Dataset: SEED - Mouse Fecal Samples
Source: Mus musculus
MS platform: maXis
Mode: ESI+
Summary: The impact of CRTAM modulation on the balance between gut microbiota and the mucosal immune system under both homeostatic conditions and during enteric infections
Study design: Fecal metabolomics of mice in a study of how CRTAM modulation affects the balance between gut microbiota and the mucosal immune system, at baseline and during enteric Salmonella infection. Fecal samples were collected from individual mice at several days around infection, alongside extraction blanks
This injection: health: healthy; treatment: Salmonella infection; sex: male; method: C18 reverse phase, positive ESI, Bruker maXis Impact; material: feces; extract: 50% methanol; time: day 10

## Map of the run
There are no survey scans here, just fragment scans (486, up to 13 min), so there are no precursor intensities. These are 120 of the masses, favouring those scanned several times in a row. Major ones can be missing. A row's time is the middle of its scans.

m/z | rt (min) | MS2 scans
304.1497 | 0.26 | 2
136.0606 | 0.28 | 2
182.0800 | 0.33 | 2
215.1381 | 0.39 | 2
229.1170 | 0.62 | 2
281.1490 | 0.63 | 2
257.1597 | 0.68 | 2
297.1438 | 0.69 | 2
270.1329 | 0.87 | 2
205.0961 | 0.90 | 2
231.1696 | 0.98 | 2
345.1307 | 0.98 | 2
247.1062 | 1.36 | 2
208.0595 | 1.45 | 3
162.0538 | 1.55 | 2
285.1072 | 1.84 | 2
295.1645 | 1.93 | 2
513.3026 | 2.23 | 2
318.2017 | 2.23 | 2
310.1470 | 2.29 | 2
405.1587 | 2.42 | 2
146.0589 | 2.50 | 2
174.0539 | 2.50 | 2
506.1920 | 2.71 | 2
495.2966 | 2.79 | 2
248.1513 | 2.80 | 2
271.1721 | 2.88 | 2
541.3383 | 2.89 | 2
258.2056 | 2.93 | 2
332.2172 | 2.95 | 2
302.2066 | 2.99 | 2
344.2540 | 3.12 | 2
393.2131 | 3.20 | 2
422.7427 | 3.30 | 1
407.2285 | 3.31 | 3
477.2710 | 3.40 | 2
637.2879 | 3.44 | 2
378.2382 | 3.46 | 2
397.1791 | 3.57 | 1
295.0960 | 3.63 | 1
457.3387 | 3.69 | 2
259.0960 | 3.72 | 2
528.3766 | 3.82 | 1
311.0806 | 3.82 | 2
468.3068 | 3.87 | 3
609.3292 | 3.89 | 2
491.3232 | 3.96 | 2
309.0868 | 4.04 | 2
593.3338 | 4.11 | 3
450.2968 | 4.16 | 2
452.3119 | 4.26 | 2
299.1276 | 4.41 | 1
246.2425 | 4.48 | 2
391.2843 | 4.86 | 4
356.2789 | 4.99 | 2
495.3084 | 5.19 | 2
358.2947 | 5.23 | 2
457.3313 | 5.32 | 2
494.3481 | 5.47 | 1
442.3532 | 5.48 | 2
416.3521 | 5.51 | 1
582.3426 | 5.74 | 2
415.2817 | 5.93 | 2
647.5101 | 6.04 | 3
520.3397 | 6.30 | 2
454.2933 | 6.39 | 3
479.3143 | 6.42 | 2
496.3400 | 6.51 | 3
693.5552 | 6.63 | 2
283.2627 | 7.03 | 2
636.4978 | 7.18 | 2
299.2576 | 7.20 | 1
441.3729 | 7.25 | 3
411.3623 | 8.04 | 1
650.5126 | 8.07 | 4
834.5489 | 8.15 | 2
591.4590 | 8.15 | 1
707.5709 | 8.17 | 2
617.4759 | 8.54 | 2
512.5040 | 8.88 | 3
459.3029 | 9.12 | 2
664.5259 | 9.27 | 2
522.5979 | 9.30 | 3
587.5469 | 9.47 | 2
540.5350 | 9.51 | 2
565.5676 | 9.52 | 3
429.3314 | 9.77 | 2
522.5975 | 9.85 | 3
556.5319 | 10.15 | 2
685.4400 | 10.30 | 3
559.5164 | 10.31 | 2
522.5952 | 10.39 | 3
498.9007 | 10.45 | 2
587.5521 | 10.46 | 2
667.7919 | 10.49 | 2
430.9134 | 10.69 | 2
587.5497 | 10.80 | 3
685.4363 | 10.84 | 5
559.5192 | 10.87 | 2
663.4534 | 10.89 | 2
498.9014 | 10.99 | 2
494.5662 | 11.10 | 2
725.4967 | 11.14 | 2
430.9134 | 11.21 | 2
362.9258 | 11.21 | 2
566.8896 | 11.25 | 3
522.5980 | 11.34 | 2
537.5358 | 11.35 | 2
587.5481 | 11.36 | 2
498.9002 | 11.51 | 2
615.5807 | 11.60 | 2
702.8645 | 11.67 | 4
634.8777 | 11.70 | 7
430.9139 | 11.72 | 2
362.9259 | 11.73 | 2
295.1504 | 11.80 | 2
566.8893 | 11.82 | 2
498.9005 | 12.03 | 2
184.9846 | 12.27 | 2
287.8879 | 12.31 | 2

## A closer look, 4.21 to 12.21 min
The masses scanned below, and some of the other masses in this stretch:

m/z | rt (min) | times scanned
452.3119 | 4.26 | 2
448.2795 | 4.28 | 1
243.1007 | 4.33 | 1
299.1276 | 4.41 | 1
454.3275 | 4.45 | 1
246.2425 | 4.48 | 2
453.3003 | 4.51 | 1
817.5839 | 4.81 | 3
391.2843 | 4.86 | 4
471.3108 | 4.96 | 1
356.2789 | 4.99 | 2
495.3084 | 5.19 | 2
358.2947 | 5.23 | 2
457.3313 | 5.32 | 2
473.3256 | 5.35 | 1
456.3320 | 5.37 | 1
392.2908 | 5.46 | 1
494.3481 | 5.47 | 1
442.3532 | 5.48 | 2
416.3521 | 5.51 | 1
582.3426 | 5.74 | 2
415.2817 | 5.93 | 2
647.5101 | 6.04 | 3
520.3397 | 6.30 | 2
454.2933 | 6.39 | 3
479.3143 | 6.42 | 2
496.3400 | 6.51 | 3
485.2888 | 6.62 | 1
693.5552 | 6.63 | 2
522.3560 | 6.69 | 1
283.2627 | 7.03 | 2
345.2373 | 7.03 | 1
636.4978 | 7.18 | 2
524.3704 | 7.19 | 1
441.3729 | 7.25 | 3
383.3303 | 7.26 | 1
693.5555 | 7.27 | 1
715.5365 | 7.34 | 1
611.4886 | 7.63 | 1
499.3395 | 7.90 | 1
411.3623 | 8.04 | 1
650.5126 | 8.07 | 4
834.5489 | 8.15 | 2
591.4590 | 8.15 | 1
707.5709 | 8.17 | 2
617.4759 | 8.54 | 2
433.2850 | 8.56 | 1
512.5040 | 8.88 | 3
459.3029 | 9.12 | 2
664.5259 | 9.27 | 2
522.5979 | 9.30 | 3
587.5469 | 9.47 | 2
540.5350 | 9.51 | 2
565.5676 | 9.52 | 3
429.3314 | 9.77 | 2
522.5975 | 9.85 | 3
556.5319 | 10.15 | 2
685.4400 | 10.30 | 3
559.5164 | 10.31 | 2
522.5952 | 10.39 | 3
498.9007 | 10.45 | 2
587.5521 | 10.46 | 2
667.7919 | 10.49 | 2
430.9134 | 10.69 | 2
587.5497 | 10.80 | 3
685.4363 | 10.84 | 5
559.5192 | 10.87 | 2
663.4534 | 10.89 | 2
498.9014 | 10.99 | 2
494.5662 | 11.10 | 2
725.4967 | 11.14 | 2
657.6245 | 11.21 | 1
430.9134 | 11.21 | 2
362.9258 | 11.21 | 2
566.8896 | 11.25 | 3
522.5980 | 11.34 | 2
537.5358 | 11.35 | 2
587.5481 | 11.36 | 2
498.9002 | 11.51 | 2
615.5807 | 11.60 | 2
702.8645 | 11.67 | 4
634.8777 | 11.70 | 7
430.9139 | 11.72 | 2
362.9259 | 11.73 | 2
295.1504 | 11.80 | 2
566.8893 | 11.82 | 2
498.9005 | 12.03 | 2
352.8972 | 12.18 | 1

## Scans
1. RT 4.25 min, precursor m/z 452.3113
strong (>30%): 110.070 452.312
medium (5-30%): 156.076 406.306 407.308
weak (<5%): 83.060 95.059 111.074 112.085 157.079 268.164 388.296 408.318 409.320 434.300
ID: Losses from the precursor: CO2 to 408.318. By mass alone: 112.085 C5H10N3+, 110.070 C5H8N3+, 95.059 C5H7N2+. Possible markers: 110.070 (histidine immonium).

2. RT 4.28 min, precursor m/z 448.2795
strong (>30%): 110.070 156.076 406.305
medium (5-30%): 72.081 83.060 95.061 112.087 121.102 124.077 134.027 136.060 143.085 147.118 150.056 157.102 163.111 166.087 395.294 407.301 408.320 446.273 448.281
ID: By mass alone: 163.111 C11H15O+, 110.070 C5H8N3+, 83.060 C4H7N2+, 72.081 C4H10N+. Possible markers: 110.070 (histidine immonium).

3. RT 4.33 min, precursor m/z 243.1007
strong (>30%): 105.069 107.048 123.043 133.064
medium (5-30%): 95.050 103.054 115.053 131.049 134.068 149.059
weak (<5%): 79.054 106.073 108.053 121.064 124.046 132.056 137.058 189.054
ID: Level 2: Equol | C15H14O3 | [M+H]+ | Oc1ccc(C2COc3cc(O)ccc3C2)cc1. Compound class: Phenylpropanoids and polyketides / Isoflavonoids.
Peak assignments: 79.054 = C6H7+; 103.054 = C8H7+; 105.069 = C8H9+; 107.048 = C7H7O+ hydroxybenzyl; 123.043 = C7H7O2+; 133.064 = C9H9O+; 149.059 = C9H9O2+ (piece *C1COc2cc(O)ccc2C1)

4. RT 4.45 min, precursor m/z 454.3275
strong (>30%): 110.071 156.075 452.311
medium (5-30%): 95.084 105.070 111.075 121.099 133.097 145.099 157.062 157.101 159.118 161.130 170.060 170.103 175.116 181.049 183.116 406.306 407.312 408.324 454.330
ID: By mass alone: 156.075 C6H10N3O2+, 95.084 C7H11+. Candidate ion formulas, none certain: C24H44N3O5+, score 0.50.

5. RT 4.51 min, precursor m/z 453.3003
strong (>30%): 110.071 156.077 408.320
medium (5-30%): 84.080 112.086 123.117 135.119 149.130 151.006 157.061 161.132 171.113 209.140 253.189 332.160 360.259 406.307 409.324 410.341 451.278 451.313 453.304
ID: By mass alone: 161.132 C12H17+, 112.086 C5H10N3+, 84.080 C5H10N+.

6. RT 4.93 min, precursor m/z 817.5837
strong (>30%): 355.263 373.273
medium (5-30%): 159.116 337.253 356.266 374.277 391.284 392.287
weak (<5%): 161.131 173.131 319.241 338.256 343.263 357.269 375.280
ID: Ion formula C48H81O10+; adduct and structure open. A better scan would help confirm this.

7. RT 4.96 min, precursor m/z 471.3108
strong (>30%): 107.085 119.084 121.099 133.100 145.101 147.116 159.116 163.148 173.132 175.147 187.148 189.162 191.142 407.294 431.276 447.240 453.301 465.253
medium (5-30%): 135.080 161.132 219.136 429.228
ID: Ion C29H43O5+, likely [M+H]+ of C29H42O5; structure open. (p = 0.80).
Peak assignments: 107.085 = C8H11+; 119.084 = C9H11+; 133.100 = C10H13+; 135.080 = C9H11O+; 147.116 = C11H15+; 159.116 = C12H15+; 161.132 = C12H17+; 173.132 = C13H17+; 175.147 = C13H19+; 189.162 = C14H21+; 191.142 = C13H19O+; 219.136 = C14H19O2+; 431.276 = C26H39O5+ (C3H4 lost)

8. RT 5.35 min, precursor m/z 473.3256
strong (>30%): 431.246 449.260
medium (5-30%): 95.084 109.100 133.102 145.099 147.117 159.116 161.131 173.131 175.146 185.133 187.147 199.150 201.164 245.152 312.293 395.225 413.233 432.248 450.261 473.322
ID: Ion formula C29H45O5+; adduct and structure open. A better scan would help confirm this. Some main peaks are unassigned, so the spectrum may be mixed.

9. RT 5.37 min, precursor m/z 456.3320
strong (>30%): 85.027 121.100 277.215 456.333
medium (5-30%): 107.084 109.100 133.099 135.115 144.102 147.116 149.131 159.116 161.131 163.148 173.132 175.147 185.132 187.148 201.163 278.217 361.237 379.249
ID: acylcarnitine; CAR 18:2;O2; C25H45NO6; [M+H]+.
Peak assignments: 85.027 = C4H5O2+; 107.084 = C8H11+; 109.100 = C8H13+; 121.100 = C9H13+; 135.115 = C10H15+; 147.116 = C11H15+; 149.131 = C11H17+; 159.116 = C12H15+; 161.131 = C12H17+; 163.148 = C12H19+; 173.132 = C13H17+; 175.147 = C13H19+; 185.132 = C14H17+; 201.163 = C15H21+; 277.215 = C18H29O2+; 456.333 = precursor

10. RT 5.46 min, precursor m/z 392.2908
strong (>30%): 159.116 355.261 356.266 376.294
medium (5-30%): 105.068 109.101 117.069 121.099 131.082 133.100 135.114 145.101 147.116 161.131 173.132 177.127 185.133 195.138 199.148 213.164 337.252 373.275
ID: By mass alone: 161.131 C12H17+, 159.116 C12H15+, 147.116 C11H15+, 145.101 C11H13+, 133.100 C10H13+, 117.069 C9H9+.

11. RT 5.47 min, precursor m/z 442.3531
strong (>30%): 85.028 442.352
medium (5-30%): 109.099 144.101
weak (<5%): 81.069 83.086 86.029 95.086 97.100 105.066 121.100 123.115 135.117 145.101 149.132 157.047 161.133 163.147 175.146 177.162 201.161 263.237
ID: Fragments are those of a acylcarnitine. Mass fits CAR 18:1;O, C25H47NO5, as [M+H]+.
Peak assignments: 81.069 = C6H9+; 85.028 = C4H5O2+; 95.086 = C7H11+; 97.100 = C7H13+; 121.100 = C9H13+; 135.117 = C10H15+; 144.101 = C7H14NO2+; 145.101 = C11H13+; 163.147 = C12H19+; 175.146 = C13H19+; 177.162 = C13H21+

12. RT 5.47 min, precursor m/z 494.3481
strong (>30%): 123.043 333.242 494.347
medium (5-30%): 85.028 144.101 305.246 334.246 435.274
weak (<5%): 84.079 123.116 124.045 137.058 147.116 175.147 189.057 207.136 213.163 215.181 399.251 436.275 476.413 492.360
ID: acylcarnitine; CAR 21:4;O2; C28H47NO6; [M+H]+. Only the carbons, unsaturation and extra oxygens of the chain are known.
Peak assignments: 84.079 = C5H10N+; 85.028 = C4H5O2+; 123.043 = C7H7O2+; 123.116 = C9H15+; 137.058 = C8H9O2+; 144.101 = C7H14NO2+; 147.116 = C11H15+; 175.147 = C13H19+; 207.136 = C13H19O2+; 213.163 = C16H21+; 305.246 = C20H33O2+; 399.251 = C25H35O4+; 494.347 = precursor

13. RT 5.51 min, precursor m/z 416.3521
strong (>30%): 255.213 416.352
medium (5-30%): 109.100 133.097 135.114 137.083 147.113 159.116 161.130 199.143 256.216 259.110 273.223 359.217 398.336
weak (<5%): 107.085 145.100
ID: By mass alone: 159.116 C12H15+, 145.100 C11H13+, 109.100 C8H13+, 107.085 C8H11+.

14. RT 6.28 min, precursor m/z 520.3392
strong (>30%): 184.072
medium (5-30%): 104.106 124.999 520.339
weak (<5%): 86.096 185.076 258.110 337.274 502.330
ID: Level 3: LPC 18:2 | C26H50NO7P | [M+H]+.
Peak assignments: 104.106 = C5H14NO+; 124.999 = C2H6O4P+; 184.072 = C5H15NO4P+; 520.339 = precursor

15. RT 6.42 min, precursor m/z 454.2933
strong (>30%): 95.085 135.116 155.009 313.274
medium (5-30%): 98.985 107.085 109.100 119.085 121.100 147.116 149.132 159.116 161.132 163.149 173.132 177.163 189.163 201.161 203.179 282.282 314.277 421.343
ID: lysophosphatidylethanolamine; LPE 16:0; C21H44NO7P; [M+H]+.
Peak assignments: 95.085 = C7H11+; 107.085 = C8H11+; 109.100 = C8H13+; 119.085 = C9H11+; 121.100 = C9H13+; 135.116 = C10H15+; 147.116 = C11H15+; 149.132 = C11H17+; 155.009 = C3H8O5P+; 159.116 = C12H15+; 177.163 = C13H21+; 189.163 = C14H21+; 201.161 = C15H21+

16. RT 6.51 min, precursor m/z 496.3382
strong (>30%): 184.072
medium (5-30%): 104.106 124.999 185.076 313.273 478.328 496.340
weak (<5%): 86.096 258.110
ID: Fragments are those of a lysophosphatidylcholine. Mass fits LPC 16:0, C24H50NO7P, as [M+H]+.
Peak assignments: 104.106 = C5H14NO+; 124.999 = C2H6O4P+; 184.072 = C5H15NO4P+; 313.273 = C19H37O3+; 478.328 = C24H49NO6P+ (H2O lost); 496.340 = precursor

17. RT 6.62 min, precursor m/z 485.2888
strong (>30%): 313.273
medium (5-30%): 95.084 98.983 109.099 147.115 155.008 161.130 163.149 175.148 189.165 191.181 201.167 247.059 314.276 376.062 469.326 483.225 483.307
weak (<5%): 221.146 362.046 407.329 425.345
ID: A weak lead: LPG 16:0, C22H45O9P, [M+H]+. (p = 0.68).
Peak assignments: 95.084 = C7H11+; 98.983 = H4O4P+; 109.099 = C8H13+; 155.008 = C3H8O5P+; 313.273 = C19H37O3+

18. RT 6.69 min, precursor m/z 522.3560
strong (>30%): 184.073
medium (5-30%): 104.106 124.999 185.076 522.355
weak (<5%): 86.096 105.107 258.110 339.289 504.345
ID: [M+H]+ of LPC 18:1, C26H52NO7P (rule-based lipid annotation).
Peak assignments: 86.096 = C5H12N+; 104.106 = C5H14NO+; 124.999 = C2H6O4P+; 184.073 = C5H15NO4P+; 522.355 = precursor

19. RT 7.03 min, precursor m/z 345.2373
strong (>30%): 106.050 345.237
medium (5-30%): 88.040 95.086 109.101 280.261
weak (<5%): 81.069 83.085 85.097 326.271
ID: Ion C17H33N2O5+, likely [M+H]+ of C17H32N2O5; structure open. (p = 0.83). Likely class: Carboxylic acids and derivatives.
Chance of each structure for C17H32N2O5 [M+H]+: CCCCCCCCCCCC(=O)NCC(=O)NC(CO)C(=O)O (in silico) 14%; not listed 86%
Peak assignments: 81.069 = C6H9+; 83.085 = C6H11+; 88.040 = C3H6NO2+; 95.086 = C7H11+; 106.050 = C3H8NO3+; 109.101 = C8H13+; 345.237 = precursor

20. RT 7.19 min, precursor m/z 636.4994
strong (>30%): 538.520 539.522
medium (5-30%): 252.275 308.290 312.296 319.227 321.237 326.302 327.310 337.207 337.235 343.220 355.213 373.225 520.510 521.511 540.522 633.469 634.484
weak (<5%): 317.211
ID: Ion formula C34H71NO7P+; adduct and structure open. A better scan would help confirm this.

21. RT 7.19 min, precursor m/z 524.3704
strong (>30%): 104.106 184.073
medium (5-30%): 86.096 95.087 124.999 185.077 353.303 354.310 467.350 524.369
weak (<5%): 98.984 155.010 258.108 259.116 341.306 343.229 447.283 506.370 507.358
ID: lysophosphatidylcholine; LPC 18:0; C26H54NO7P; [M+H]+.
Peak assignments: 86.096 = C5H12N+; 104.106 = C5H14NO+; 124.999 = C2H6O4P+; 184.073 = C5H15NO4P+; 353.303 = C22H41O3+; 524.369 = precursor

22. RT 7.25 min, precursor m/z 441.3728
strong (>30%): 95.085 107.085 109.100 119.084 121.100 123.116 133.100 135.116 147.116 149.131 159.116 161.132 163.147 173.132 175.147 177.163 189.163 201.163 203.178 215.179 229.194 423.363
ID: Level 2: Soyaspongenol C | C30H48O2 | [M+H]+ | CC1(C)C=CC2(C)CCC3(C)C(=CCC4C5(C)CCC(O)C(C)(CO)C5CCC43C)C2C1.
Peak assignments: 95.085 = C7H11+; 107.085 = C8H11+; 109.100 = C8H13+; 119.084 = C9H11+; 121.100 = C9H13+; 123.116 = C9H15+; 133.100 = C10H13+; 135.116 = C10H15+; 147.116 = C11H15+; 149.131 = C11H17+; 159.116 = C12H15+; 161.132 = C12H17+; 163.147 = C12H19+; 173.132 = C13H17+; 175.147 = C13H19+; 177.163 = C13H21+; 189.163 = C14H21+; 201.163 = C15H21+; 203.178 = C15H23+; 215.179 = C16H23+; 229.194 = C17H25+

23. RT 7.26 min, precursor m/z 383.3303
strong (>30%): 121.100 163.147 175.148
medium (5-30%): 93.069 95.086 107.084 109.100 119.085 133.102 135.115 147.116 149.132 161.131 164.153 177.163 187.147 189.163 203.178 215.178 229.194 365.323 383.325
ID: Ion C27H43O+, likely [M+H]+ of C27H42O; structure open. (p = 0.80). Likely class: Steroids and steroid derivatives.
Peak assignments: 93.069 = C7H9+; 107.084 = C8H11+; 109.100 = C8H13+; 119.085 = C9H11+; 121.100 = C9H13+; 135.115 = C10H15+; 147.116 = C11H15+; 149.132 = C11H17+; 161.131 = C12H17+; 163.147 = C12H19+; 177.163 = C13H21+; 187.147 = C14H19+; 189.163 = C14H21+; 203.178 = C15H23+; 215.178 = C16H23+; 229.194 = C17H25+; 383.325 = precursor

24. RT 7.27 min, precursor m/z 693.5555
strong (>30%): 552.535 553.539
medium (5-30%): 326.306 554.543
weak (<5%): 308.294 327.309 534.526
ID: [M+H]+ of PE-Cer 35:0;O3, C37H77N2O7P. (p = 0.92)

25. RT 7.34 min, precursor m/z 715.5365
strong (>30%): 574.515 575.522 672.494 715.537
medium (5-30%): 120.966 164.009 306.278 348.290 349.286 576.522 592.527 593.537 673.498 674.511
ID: Comes out with scan 24, and the two masses fit one molecule, C37H77N2O7P, as [M+H]+ there and [M+Na]+ here. From this scan alone: Losses from the precursor: C2H8NO4P to 574.515. Candidate ion formulas, none certain: C39H76N2O7P+, score 0.40.

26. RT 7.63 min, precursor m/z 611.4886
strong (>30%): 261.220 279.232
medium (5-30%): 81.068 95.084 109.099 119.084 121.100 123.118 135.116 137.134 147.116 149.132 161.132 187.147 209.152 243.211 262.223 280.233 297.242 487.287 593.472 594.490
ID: Best ion formula, uncertain: C36H67O7+. This ion alone may not settle the call. (p = 0.69).
Peak assignments: 95.084 = C7H11+; 109.099 = C8H13+; 119.084 = C9H11+; 121.100 = C9H13+; 135.116 = C10H15+; 147.116 = C11H15+; 149.132 = C11H17+; 187.147 = C14H19+; 209.152 = C13H21O2+; 261.220 = C18H29O+; 297.242 = C18H33O3+; 593.472 = C36H65O6+ (H2O lost)

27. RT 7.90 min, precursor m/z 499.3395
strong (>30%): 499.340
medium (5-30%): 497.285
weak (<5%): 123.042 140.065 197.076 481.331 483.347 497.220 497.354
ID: Best ion formula, uncertain: C31H47O5+. A better scan would help confirm this.

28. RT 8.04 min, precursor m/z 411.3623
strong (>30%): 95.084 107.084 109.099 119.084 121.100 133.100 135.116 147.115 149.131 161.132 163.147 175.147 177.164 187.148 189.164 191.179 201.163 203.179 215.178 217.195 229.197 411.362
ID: Ion C29H47O+, likely [M+H]+ of C29H46O; structure open. (p = 0.83). Likely class: Prenol lipids.
Chance of each structure for C29H46O [M+H]+: CC1(C)CCC2CCC3(C)C(=CCC4C5(C)CCC(=O)C(C)(C)C5CCC43C)C2C1 29%; CC1CCC2(C)CCC3(C)C(=CCC4C5(C)CCC(=O)C(C)C5CCC43C)C2C1C 3%; not listed 68%
Peak assignments: 95.084 = C7H11+; 107.084 = C8H11+; 109.099 = C8H13+; 119.084 = C9H11+; 121.100 = C9H13+; 133.100 = C10H13+; 135.116 = C10H15+; 147.115 = C11H15+; 149.131 = C11H17+; 163.147 = C12H19+; 175.147 = C13H19+; 191.179 = C14H23+; 201.163 = C15H21+; 203.179 = C15H23+; 215.178 = C16H23+; 411.362 = precursor

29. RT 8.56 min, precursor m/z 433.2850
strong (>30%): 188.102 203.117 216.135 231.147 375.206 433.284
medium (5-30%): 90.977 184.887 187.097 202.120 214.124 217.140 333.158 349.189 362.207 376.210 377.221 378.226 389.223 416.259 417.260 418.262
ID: Ion formula C28H37N2O2+; adduct and structure open. (p = 0.96). Likely class: Quinolines and derivatives. A better scan would help confirm this.
Peak assignments: 203.117 = C12H15N2O+; 231.147 = C14H19N2O+; 333.158 = C21H21N2O2+; 349.189 = C22H25N2O2+ (C6H12 lost); 375.206 = C24H27N2O2+ (C4H10 lost); 377.221 = C24H29N2O2+ (C4H8 lost); 433.284 = precursor

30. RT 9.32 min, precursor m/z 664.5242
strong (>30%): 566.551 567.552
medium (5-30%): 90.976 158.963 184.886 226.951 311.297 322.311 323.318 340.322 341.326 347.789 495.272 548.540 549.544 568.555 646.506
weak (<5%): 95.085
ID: Best ion formula, uncertain: C36H75NO7P+.

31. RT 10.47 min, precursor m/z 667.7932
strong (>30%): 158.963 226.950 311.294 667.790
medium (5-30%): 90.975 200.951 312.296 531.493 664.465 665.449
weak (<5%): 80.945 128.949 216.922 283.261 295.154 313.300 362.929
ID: Likely inorganic or metal-containing ion. (p = 0.80)

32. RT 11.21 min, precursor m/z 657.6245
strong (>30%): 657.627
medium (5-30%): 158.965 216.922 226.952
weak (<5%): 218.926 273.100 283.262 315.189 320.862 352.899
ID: Likely inorganic or metal-containing ion. (p = 0.65)

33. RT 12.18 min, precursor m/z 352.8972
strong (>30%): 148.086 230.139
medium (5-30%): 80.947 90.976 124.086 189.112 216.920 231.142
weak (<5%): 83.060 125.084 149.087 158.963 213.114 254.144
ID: By mass alone: 148.086 C8H10N3+, 124.086 C6H10N3+.

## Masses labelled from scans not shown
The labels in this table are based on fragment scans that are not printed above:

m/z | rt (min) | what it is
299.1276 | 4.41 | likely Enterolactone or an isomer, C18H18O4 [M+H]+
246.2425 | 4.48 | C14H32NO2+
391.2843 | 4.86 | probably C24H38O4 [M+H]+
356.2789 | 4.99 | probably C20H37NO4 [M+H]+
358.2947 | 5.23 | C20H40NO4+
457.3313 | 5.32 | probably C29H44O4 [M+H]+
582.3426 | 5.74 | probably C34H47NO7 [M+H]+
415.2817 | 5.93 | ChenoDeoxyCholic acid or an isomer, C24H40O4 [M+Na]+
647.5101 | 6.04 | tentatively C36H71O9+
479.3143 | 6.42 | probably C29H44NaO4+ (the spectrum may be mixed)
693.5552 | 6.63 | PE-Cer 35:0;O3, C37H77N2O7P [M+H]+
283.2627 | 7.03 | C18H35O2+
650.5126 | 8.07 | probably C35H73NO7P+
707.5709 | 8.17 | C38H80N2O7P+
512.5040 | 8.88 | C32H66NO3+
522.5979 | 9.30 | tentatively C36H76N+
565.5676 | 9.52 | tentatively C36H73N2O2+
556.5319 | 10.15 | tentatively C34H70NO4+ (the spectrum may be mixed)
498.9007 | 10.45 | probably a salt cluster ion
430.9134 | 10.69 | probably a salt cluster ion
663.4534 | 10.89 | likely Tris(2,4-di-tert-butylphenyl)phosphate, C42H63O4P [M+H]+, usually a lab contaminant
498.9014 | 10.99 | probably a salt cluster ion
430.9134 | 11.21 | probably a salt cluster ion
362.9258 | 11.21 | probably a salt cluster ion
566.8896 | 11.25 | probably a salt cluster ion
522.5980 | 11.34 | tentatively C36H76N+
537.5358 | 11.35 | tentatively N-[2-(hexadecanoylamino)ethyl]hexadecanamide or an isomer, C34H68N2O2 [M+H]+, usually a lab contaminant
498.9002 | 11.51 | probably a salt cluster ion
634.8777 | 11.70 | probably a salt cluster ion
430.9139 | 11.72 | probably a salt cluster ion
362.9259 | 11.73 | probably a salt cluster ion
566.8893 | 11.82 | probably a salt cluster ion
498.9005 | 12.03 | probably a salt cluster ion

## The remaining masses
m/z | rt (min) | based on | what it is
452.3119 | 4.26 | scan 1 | unassigned
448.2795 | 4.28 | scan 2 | unassigned
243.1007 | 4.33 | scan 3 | putatively Equol, C15H14O3 [M+H]+
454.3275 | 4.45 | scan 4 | unassigned
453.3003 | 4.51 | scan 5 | unassigned
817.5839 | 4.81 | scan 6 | probably C48H81O10+
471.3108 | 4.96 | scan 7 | probably C29H42O5 [M+H]+
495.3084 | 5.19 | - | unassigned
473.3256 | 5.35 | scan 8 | probably C29H45O5+ (the spectrum may be mixed)
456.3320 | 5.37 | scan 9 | CAR 18:2;O2, C25H45NO6 [M+H]+
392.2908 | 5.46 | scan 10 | unassigned
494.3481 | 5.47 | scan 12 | CAR 21:4;O2, C28H47NO6 [M+H]+
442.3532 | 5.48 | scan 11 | CAR 18:1;O, C25H47NO5 [M+H]+
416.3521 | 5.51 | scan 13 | unassigned
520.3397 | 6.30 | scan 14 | LPC 18:2, C26H50NO7P [M+H]+
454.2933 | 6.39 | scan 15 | LPE 16:0, C21H44NO7P [M+H]+
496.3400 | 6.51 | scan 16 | LPC 16:0, C24H50NO7P [M+H]+
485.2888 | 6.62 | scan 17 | tentatively LPG 16:0, C22H45O9P [M+H]+
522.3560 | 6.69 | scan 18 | LPC 18:1, C26H52NO7P [M+H]+
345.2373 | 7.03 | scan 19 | probably C17H32N2O5 [M+H]+
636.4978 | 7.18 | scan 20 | probably C34H71NO7P+
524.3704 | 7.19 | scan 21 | LPC 18:0, C26H54NO7P [M+H]+
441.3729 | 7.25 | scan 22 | putatively Soyaspongenol C, C30H48O2 [M+H]+
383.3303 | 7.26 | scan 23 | probably C27H42O [M+H]+
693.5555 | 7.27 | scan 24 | PE-Cer 35:0;O3, C37H77N2O7P [M+H]+
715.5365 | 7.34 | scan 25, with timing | probably [M+Na]+ of the molecule that gives 693.5555 (PE-Cer 35:0;O3)
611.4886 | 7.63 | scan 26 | tentatively C36H67O7+
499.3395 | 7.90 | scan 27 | tentatively C31H47O5+
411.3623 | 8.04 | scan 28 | probably C29H46O [M+H]+
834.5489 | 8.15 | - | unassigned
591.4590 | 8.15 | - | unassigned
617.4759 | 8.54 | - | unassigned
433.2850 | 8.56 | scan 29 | probably C28H37N2O2+
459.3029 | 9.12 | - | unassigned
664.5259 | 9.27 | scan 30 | tentatively C36H75NO7P+
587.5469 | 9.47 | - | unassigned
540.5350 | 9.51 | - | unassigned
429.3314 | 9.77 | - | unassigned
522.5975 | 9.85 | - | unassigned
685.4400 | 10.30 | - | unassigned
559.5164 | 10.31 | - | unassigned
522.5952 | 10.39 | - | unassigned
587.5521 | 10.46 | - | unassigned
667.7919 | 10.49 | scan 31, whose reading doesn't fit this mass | unassigned
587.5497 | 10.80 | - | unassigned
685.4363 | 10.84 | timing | probably [M+Na]+ of the molecule that gives 663.4534 (likely Tris(2,4-di-tert-butylphenyl)phosphate), usually a lab contaminant
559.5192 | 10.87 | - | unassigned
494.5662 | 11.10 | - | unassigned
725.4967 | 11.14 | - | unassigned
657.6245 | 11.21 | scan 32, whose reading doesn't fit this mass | unassigned
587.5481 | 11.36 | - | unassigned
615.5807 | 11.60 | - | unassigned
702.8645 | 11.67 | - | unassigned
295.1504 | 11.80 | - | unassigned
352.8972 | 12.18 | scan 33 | unassigned

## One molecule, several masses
- At 7.27 min, 2 masses probably come from one molecule, PE-Cer 35:0;O3 (C37H77N2O7P): 693.5555 [M+H]+ and 715.5365 [M+Na]+.
- At 10.89 min, 2 masses probably come from one molecule, likely Tris(2,4-di-tert-butylphenyl)phosphate (C42H63O4P), usually a lab contaminant: 663.4534 [M+H]+ and 685.4363 [M+Na]+.